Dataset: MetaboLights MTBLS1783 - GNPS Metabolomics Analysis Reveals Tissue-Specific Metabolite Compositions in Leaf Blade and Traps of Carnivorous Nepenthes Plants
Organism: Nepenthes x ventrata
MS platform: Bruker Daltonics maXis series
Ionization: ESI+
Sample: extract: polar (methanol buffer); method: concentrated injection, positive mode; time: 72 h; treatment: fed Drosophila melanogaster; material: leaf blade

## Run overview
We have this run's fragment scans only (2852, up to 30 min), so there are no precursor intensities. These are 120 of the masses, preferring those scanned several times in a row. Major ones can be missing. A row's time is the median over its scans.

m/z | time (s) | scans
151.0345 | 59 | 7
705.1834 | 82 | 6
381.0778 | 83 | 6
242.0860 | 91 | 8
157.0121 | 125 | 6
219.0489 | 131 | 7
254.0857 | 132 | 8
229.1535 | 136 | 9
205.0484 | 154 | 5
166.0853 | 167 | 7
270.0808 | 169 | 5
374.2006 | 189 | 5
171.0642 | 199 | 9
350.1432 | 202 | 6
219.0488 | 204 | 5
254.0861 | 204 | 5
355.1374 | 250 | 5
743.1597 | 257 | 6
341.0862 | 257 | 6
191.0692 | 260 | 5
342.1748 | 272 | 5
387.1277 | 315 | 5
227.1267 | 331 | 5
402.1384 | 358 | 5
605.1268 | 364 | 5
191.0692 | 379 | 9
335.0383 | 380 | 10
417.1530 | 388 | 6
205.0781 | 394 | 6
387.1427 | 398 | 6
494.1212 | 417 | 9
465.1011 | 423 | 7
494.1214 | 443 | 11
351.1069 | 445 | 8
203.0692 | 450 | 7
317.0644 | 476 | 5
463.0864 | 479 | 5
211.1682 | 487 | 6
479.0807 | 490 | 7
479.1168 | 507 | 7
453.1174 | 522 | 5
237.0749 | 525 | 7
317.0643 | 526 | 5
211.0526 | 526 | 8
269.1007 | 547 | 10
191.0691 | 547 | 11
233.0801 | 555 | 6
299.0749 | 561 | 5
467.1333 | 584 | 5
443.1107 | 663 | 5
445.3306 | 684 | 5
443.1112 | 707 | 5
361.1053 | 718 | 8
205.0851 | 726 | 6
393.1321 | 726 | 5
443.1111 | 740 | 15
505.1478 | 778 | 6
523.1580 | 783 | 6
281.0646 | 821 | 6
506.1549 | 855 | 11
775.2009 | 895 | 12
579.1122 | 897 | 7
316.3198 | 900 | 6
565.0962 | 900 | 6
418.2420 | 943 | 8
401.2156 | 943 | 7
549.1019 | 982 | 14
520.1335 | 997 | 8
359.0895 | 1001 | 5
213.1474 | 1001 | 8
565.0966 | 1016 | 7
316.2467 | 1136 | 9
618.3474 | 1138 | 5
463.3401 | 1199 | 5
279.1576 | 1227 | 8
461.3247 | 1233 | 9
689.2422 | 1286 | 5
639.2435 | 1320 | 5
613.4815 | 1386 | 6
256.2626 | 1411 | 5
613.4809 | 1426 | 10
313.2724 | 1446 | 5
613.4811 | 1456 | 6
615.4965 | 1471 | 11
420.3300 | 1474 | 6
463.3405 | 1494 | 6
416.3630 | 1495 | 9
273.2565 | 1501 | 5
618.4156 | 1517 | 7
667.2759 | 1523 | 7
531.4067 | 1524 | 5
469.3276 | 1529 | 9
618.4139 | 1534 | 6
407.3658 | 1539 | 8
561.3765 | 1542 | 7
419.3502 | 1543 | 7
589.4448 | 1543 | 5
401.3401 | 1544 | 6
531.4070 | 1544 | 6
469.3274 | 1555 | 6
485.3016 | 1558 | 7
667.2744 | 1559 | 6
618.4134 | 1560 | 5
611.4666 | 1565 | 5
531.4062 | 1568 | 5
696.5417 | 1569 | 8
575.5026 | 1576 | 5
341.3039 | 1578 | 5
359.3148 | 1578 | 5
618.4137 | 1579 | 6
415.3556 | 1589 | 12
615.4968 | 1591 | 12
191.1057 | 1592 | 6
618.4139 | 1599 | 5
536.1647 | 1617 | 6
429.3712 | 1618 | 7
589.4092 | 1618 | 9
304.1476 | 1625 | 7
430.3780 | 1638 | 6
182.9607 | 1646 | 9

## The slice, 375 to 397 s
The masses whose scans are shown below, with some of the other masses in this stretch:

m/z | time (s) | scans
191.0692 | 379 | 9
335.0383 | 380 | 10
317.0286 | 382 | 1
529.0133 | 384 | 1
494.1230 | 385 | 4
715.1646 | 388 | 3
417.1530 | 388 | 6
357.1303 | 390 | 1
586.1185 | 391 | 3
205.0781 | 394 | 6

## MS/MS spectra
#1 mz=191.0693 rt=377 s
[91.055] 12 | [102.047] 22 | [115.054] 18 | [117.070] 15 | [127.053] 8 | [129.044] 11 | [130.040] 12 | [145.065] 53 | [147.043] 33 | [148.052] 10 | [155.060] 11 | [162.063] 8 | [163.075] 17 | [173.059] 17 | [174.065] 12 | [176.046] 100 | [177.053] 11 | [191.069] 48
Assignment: Composition C11H11O3+; not identified further.
Peak assignments: 191.069 precursor | 176.046 C10H8O3+• | 173.059 C11H9O2+ (loss of H2O) | 163.075 C10H11O2+ (loss of CO) | 147.043 C9H7O2+ (loss of C2H4O) | 145.065 C10H9O+ (loss of CH2O2) | 130.040 C9H6O+• | 127.053 C10H7+ (loss of CH2O2 + H2O) | 117.070 C9H9+ (loss of C2H2O3) | 115.054 C9H7+ (loss of C2H4O3) | 102.047 C8H6+•

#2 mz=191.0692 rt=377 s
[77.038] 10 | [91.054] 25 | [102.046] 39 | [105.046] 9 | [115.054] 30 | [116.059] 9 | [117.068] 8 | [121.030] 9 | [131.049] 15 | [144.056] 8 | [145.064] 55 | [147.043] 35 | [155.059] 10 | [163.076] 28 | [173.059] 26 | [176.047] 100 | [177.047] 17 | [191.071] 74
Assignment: Composition C11H11O3+; not identified further.
Peak assignments: 191.071 precursor | 176.047 C10H8O3+• | 173.059 C11H9O2+ (loss of H2O) | 147.043 C9H7O2+ (loss of C2H4O) | 145.064 C10H9O+ (loss of CH2O2) | 131.049 C9H7O+ (loss of C2H4O2) | 115.054 C9H7+ (loss of C2H4O3) | 102.046 C8H6+• | 91.054 C7H7+ (loss of C4H4O3) | 77.038 C6H5+ (loss of C5H6O3)

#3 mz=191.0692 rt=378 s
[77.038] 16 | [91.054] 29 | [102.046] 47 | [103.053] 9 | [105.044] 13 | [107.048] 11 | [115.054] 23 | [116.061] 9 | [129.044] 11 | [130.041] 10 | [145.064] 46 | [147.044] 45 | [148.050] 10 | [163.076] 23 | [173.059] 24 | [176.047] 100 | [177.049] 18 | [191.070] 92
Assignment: Composition C11H11O3+; not identified further.
Peak assignments: 191.070 precursor | 176.047 C10H8O3+• | 173.059 C11H9O2+ (loss of H2O) | 163.076 C10H11O2+ (loss of CO) | 147.044 C9H7O2+ (loss of C2H4O) | 145.064 C10H9O+ (loss of CH2O2) | 130.041 C9H6O+• | 115.054 C9H7+ (loss of C2H4O3) | 107.048 C7H7O+ (loss of C4H4O2) | 102.046 C8H6+• | 91.054 C7H7+ (loss of C4H4O3) | 77.038 C6H5+ (loss of C5H6O3)

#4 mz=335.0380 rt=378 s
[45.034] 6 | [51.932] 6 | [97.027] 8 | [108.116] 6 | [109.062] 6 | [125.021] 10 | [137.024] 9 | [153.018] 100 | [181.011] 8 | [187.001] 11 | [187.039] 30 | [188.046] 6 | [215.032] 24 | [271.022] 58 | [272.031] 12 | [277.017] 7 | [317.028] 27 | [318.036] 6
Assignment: Likely formula C15H10O9 ([M+H]+, ion C15H11O9+).
Peak assignments: 317.028 C15H9O8+ (loss of H2O) | 272.031 C14H8O6+• | 187.039 C11H7O3+ (loss of C4H4O6) | 153.018 C7H5O4+ (loss of C8H6O5) | 137.024 C7H5O3+ (loss of C8H6O6)

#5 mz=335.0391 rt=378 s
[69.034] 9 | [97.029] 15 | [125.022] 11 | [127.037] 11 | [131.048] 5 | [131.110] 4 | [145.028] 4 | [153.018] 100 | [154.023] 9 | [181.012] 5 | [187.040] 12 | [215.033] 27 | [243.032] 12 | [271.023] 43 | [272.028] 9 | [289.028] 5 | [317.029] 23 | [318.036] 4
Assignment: Likely formula C15H10O9 ([M+H]+, ion C15H11O9+).
Peak assignments: 317.029 C15H9O8+ (loss of H2O) | 215.033 C12H7O4+ (loss of C3H4O5) | 187.040 C11H7O3+ (loss of C4H4O6) | 181.012 C8H5O5+ (loss of C7H6O4) | 153.018 C7H5O4+ (loss of C8H6O5) | 145.028 C9H5O2+ (loss of C6H6O7) | 131.048 C9H7O+ | 125.022 C6H5O3+ | 97.029 C5H5O2+ | 69.034 C4H5O+

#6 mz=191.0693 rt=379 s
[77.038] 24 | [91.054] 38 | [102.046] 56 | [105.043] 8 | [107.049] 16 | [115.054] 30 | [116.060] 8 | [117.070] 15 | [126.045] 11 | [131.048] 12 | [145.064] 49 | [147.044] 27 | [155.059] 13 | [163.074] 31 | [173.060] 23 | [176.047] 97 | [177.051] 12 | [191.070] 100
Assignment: Likely formula C11H10O3 ([M+H]+, ion C11H11O3+).
Peak assignments: 191.070 precursor | 176.047 C10H8O3+• | 173.060 C11H9O2+ (loss of H2O) | 163.074 C10H11O2+ (loss of CO) | 147.044 C9H7O2+ (loss of C2H4O) | 145.064 C10H9O+ (loss of CH2O2) | 131.048 C9H7O+ (loss of C2H4O2) | 126.045 C10H6+• | 117.070 C9H9+ (loss of C2H2O3) | 115.054 C9H7+ (loss of C2H4O3) | 107.049 C7H7O+ (loss of C4H4O2) | 102.046 C8H6+• | 91.054 C7H7+ (loss of C4H4O3) | 77.038 C6H5+ (loss of C5H6O3)

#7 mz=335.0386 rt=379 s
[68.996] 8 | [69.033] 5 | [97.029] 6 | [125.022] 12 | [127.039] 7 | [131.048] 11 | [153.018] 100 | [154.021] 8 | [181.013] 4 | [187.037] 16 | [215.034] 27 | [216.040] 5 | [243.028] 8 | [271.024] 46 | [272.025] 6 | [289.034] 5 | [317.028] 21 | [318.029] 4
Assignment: Likely formula C15H10O9 ([M+H]+, ion C15H11O9+).
Peak assignments: 317.028 C15H9O8+ (loss of H2O) | 289.034 C14H9O7+ (loss of CH2O2) | 243.028 C13H7O5+ (loss of C2H4O4) | 215.034 C12H7O4+ (loss of C3H4O5) | 181.013 C8H5O5+ (loss of C7H6O4) | 153.018 C7H5O4+ (loss of C8H6O5) | 131.048 C9H7O+ | 125.022 C6H5O3+ | 97.029 C5H5O2+ | 69.033 C4H5O+ | 68.996 C3HO2+

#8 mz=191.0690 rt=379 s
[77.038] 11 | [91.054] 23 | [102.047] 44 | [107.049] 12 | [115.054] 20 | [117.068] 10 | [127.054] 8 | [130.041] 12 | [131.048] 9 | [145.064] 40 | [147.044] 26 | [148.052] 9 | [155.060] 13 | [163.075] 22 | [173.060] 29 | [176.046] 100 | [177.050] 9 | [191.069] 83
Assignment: Composition C11H11O3+; not identified further.
Peak assignments: 191.069 precursor | 176.046 C10H8O3+• | 173.060 C11H9O2+ (loss of H2O) | 163.075 C10H11O2+ (loss of CO) | 147.044 C9H7O2+ (loss of C2H4O) | 145.064 C10H9O+ (loss of CH2O2) | 131.048 C9H7O+ (loss of C2H4O2) | 130.041 C9H6O+• | 127.054 C10H7+ (loss of CH2O2 + H2O) | 115.054 C9H7+ (loss of C2H4O3) | 107.049 C7H7O+ (loss of C4H4O2) | 102.047 C8H6+• | 91.054 C7H7+ (loss of C4H4O3) | 77.038 C6H5+ (loss of C5H6O3)

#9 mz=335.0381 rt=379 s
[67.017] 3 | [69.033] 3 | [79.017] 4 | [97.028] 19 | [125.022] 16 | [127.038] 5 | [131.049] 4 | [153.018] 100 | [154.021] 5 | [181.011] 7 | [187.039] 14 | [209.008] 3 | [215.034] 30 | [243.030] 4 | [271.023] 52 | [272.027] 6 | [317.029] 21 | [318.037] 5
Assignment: Likely formula C15H10O9 ([M+H]+, ion C15H11O9+).
Peak assignments: 317.029 C15H9O8+ (loss of H2O) | 215.034 C12H7O4+ (loss of C3H4O5) | 187.039 C11H7O3+ (loss of C4H4O6) | 153.018 C7H5O4+ (loss of C8H6O5) | 97.028 C5H5O2+

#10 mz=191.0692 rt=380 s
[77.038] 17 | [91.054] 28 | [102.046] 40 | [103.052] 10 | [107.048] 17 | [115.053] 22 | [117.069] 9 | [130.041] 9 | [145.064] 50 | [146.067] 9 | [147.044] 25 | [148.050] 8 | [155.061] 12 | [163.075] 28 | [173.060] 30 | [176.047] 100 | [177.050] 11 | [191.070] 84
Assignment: Composition C11H11O3+; not identified further.
Peak assignments: 191.070 precursor | 176.047 C10H8O3+• | 173.060 C11H9O2+ (loss of H2O) | 163.075 C10H11O2+ (loss of CO) | 147.044 C9H7O2+ (loss of C2H4O) | 145.064 C10H9O+ (loss of CH2O2) | 117.069 C9H9+ (loss of C2H2O3) | 115.053 C9H7+ (loss of C2H4O3) | 107.048 C7H7O+ (loss of C4H4O2) | 102.046 C8H6+• | 91.054 C7H7+ (loss of C4H4O3) | 77.038 C6H5+ (loss of C5H6O3)

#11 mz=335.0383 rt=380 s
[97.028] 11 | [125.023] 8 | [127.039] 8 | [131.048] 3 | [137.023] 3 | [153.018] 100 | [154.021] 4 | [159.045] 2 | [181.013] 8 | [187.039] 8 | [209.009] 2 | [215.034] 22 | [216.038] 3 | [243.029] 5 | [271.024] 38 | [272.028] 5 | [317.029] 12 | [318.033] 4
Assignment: Likely formula C15H10O9 ([M+H]+, ion C15H11O9+).
Peak assignments: 317.029 C15H9O8+ (loss of H2O) | 243.029 C13H7O5+ (loss of C2H4O4) | 215.034 C12H7O4+ (loss of C3H4O5) | 187.039 C11H7O3+ (loss of C4H4O6) | 181.013 C8H5O5+ (loss of C7H6O4) | 153.018 C7H5O4+ (loss of C8H6O5) | 125.023 C6H5O3+ | 97.028 C5H5O2+

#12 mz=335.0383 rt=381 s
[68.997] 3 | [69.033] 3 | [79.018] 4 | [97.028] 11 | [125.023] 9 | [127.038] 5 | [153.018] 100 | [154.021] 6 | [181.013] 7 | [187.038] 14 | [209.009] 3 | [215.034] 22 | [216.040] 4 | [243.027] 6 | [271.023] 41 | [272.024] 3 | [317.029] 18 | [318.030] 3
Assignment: Composition C15H11O9+; not identified further.
Peak assignments: 317.029 C15H9O8+ (loss of H2O) | 243.027 C13H7O5+ (loss of C2H4O4) | 215.034 C12H7O4+ (loss of C3H4O5) | 187.038 C11H7O3+ (loss of C4H4O6) | 181.013 C8H5O5+ (loss of C7H6O4) | 153.018 C7H5O4+ (loss of C8H6O5) | 125.023 C6H5O3+ | 97.028 C5H5O2+

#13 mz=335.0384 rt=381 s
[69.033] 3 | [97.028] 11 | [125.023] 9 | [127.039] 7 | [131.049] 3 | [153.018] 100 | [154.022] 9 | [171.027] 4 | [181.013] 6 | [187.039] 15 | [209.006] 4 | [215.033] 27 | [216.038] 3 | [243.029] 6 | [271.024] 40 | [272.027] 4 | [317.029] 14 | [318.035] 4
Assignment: Likely formula C15H10O9 ([M+H]+, ion C15H11O9+).
Peak assignments: 317.029 C15H9O8+ (loss of H2O) | 243.029 C13H7O5+ (loss of C2H4O4) | 215.033 C12H7O4+ (loss of C3H4O5) | 187.039 C11H7O3+ (loss of C4H4O6) | 181.013 C8H5O5+ (loss of C7H6O4) | 153.018 C7H5O4+ (loss of C8H6O5) | 125.023 C6H5O3+ | 97.028 C5H5O2+

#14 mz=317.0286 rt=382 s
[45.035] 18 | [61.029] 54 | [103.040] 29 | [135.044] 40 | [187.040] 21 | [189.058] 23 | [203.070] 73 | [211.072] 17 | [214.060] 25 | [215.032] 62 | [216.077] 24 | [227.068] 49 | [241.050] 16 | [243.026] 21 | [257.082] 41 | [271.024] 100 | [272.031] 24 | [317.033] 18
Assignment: Tentative composition C15H9O8+. A better scan would help confirm this. Some main peaks are unassigned, so the spectrum may be mixed.

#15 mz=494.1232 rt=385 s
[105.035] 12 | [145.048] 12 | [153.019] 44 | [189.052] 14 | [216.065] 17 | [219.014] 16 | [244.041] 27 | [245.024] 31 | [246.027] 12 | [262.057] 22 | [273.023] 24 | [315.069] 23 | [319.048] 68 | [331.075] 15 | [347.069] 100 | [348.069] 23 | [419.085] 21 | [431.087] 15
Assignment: Likely formula C21H23N3O9S ([M+H]+, ion C21H24N3O9S+). A better scan would help confirm this.
Peak assignments: 347.069 C16H15N2O5S+ (loss of C5H9NO4) | 319.048 C12H15O8S+ (loss of C9H9N3O) | 273.023 C10H9O9+ | 262.057 C9H12NO8+ | 219.014 C7H7O8+ | 189.052 C9H7N3O2+• | 153.019 C7H5O4+ | 145.048 C6H9O4+
Ranked candidates for C21H23N3O9S [M+H]+: 0.36 CC1=C(SCC(NC(=O)CCC(N)C(=O)O)C(=O)NCC(=O)O)C(=O)c2c(O)cccc2C1=O | 0.64 other

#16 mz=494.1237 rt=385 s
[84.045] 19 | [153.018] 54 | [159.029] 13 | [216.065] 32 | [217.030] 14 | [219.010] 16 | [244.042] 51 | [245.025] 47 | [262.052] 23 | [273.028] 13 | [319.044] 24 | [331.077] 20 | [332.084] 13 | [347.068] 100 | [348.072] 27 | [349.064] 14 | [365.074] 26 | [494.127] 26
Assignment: Likely formula C21H23N3O9S ([M+H]+, ion C21H24N3O9S+). A better scan would help confirm this.
Peak assignments: 494.127 precursor | 365.074 C16H15NO9+• | 347.068 C16H15N2O5S+ (loss of C5H9NO4) | 332.084 C19H14N3OS+ | 331.077 C12H15N2O9+ (loss of C9H9NS) | 319.044 C15H11O8+ (loss of C6H13N3OS) | 273.028 C7H13O9S+ | 262.052 C13H12NO3S+ | 219.010 C11H7O3S+ | 159.029 C6H7O5+ | 153.018 C7H5O4+ | 84.045 C4H6NO+
Ranked candidates for C21H23N3O9S [M+H]+: 0.36 CC1=C(SCC(NC(=O)CCC(N)C(=O)O)C(=O)NCC(=O)O)C(=O)c2c(O)cccc2C1=O | 0.64 other

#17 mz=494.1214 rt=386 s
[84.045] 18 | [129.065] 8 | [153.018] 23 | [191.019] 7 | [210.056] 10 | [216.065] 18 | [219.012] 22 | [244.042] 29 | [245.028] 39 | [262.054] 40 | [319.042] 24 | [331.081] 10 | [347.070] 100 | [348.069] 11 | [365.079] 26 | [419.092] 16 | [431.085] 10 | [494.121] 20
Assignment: Likely formula C21H23N3O9S ([M+H]+, ion C21H24N3O9S+). Class: Carboxylic acids and derivatives.
Peak assignments: 494.121 precursor | 419.092 C19H19N2O7S+ (loss of C2H5NO2) | 365.079 C16H17N2O6S+ (loss of C5H7NO3) | 347.070 C16H15N2O5S+ (loss of C5H9NO4) | 191.019 C6H7O7+ | 153.018 C7H5O4+ | 129.065 C5H9N2O2+ | 84.045 C4H6NO+
Ranked candidates for C21H23N3O9S [M+H]+: 0.50 CC1=C(SCC(NC(=O)CCC(N)C(=O)O)C(=O)NCC(=O)O)C(=O)c2c(O)cccc2C1=O | 0.50 other

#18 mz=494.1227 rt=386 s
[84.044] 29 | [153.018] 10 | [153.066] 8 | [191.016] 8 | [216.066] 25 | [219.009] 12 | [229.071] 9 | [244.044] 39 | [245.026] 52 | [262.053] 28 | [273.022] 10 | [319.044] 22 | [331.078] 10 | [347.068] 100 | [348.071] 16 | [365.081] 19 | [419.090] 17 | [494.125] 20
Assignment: Likely formula C21H23N3O9S ([M+H]+, ion C21H24N3O9S+). Class: Carboxylic acids and derivatives.
Peak assignments: 494.125 precursor | 419.090 C19H19N2O7S+ (loss of C2H5NO2) | 365.081 C16H17N2O6S+ (loss of C5H7NO3) | 347.068 C16H15N2O5S+ (loss of C5H9NO4) | 319.044 C15H11O8+ (loss of C6H13N3OS) | 262.053 C13H12NO3S+ | 245.026 C13H9O3S+ | 244.044 C9H10NO7+ | 229.071 C10H13O6+ | 219.009 C9H5N3O2S+• | 191.016 C10H7O2S+ | 153.066 C7H9N2O2+ | 153.018 C7H5O4+ | 84.044 C4H6NO+
Ranked candidates for C21H23N3O9S [M+H]+: 0.50 CC1=C(SCC(NC(=O)CCC(N)C(=O)O)C(=O)NCC(=O)O)C(=O)c2c(O)cccc2C1=O | 0.50 other

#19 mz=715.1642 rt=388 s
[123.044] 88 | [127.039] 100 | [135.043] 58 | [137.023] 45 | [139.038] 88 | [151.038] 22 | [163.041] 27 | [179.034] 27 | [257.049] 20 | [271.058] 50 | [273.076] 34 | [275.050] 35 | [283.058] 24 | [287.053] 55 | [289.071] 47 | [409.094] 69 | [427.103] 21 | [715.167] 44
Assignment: Tentative composition C37H31O15+.
Peak assignments: 715.167 precursor | 427.103 C22H19O9+ | 289.071 C15H13O6+ | 287.053 C15H11O6+ | 273.076 C15H13O5+ | 271.058 C15H11O5+ | 257.049 C7H13O10+ | 179.034 C9H7O4+ | 151.038 C8H7O3+ | 139.038 C7H7O3+ | 137.023 C7H5O3+ | 135.043 C8H7O2+ | 127.039 C6H7O3+ | 123.044 C7H7O2+

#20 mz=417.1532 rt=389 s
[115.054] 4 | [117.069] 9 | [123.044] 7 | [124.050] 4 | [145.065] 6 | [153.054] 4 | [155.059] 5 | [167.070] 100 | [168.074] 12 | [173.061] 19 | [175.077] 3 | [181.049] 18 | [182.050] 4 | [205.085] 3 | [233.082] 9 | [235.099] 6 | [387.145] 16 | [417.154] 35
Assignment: Composition C22H25O8+; not identified further.
Peak assignments: 417.154 precursor | 387.145 C21H23O7+ (loss of CH2O) | 233.082 C13H13O4+ (loss of C9H12O4) | 181.049 C9H9O4+ | 167.070 C9H11O3+ | 145.065 C10H9O+ | 123.044 C7H7O2+ | 115.054 C9H7+
Ranked candidates for C22H26O9 [M+H-H2O]+: 0.34 Ciwujiatone, COc1cc(C(=O)C2COC(c3cc(OC)c(O)c(OC)c3)C2CO)cc(OC)c1O | 0.66 other

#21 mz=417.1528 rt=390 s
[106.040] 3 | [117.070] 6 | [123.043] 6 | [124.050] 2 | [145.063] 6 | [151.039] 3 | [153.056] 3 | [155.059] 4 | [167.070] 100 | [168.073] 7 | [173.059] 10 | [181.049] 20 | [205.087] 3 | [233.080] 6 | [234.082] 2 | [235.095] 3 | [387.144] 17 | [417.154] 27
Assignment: Composition C22H25O8+; not identified further. Class: Furanoid lignans.
Peak assignments: 417.154 precursor | 387.144 C21H23O7+ (loss of CH2O) | 233.080 C13H13O4+ (loss of C9H12O4) | 181.049 C9H9O4+ | 173.059 C11H9O2+ | 167.070 C9H11O3+ | 123.043 C7H7O2+ | 117.070 C9H9+
Ranked candidates for C22H26O9 [M+H-H2O]+: 0.34 Ciwujiatone, COc1cc(C(=O)C2COC(c3cc(OC)c(O)c(OC)c3)C2CO)cc(OC)c1O | 0.66 other

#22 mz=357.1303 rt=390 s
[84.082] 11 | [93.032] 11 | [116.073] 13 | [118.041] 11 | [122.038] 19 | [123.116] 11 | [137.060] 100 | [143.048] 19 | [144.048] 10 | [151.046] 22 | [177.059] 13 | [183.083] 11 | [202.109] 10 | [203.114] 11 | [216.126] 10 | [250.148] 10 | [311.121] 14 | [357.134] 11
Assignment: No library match. Formula: undetermined. Fragments with one fitting formula: 123.116 C9H15+.

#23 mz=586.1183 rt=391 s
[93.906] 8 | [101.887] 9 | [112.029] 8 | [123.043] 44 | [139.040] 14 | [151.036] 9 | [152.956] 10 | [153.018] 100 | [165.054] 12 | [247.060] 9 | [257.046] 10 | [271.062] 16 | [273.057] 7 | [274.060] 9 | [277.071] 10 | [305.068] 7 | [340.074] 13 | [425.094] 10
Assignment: Tentative composition C24H28NO14S+. A better scan would help confirm this.
Peak assignments: 305.068 C12H17O7S+ | 277.071 C14H13O6+ | 274.060 C7H16NO8S+ | 273.057 C15H13O3S+ | 271.062 C12H15O5S+ | 257.046 C14H9O5+ | 247.060 C13H11O5+ | 165.054 C9H9O3+ | 153.018 C7H5O4+ | 123.043 C7H7O2+

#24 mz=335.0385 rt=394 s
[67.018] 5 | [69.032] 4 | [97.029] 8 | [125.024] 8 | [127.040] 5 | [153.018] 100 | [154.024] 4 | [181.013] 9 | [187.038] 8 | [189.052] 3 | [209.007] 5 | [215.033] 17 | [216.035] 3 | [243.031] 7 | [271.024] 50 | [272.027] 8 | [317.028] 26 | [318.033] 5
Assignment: Likely formula C15H10O9 ([M+H]+, ion C15H11O9+).
Peak assignments: 317.028 C15H9O8+ (loss of H2O) | 215.033 C12H7O4+ (loss of C3H4O5) | 209.007 C9H5O6+ (loss of C6H6O3) | 187.038 C11H7O3+ (loss of C4H4O6) | 181.013 C8H5O5+ (loss of C7H6O4) | 153.018 C7H5O4+ (loss of C8H6O5) | 125.024 C6H5O3+ | 97.029 C5H5O2+ | 67.018 C4H3O+

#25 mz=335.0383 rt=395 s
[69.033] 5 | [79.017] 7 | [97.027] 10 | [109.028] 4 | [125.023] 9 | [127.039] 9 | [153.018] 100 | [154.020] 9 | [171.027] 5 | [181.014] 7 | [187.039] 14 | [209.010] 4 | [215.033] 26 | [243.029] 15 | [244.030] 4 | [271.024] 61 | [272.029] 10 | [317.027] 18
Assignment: Likely formula C15H10O9 ([M+H]+, ion C15H11O9+).
Peak assignments: 317.027 C15H9O8+ (loss of H2O) | 243.029 C13H7O5+ (loss of C2H4O4) | 215.033 C12H7O4+ (loss of C3H4O5) | 187.039 C11H7O3+ (loss of C4H4O6) | 181.014 C8H5O5+ (loss of C7H6O4) | 153.018 C7H5O4+ (loss of C8H6O5) | 125.023 C6H5O3+ | 97.027 C5H5O2+ | 79.017 C5H3O+ | 69.033 C4H5O+

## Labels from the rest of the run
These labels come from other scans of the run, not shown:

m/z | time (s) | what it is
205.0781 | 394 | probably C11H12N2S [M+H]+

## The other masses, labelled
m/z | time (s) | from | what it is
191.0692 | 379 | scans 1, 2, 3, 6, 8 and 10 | probably C11H10O3 [M+H]+
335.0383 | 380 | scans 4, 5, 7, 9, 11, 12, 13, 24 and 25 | probably C15H10O9 [M+H]+
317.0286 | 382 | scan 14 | tentatively C15H9O8+ (the spectrum may be mixed)
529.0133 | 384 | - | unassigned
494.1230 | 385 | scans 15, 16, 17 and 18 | probably C21H23N3O9S [M+H]+
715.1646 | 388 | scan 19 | tentatively C37H31O15+
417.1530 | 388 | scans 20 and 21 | C22H25O8+
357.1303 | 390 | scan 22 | unassigned
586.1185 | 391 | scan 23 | tentatively C24H28NO14S+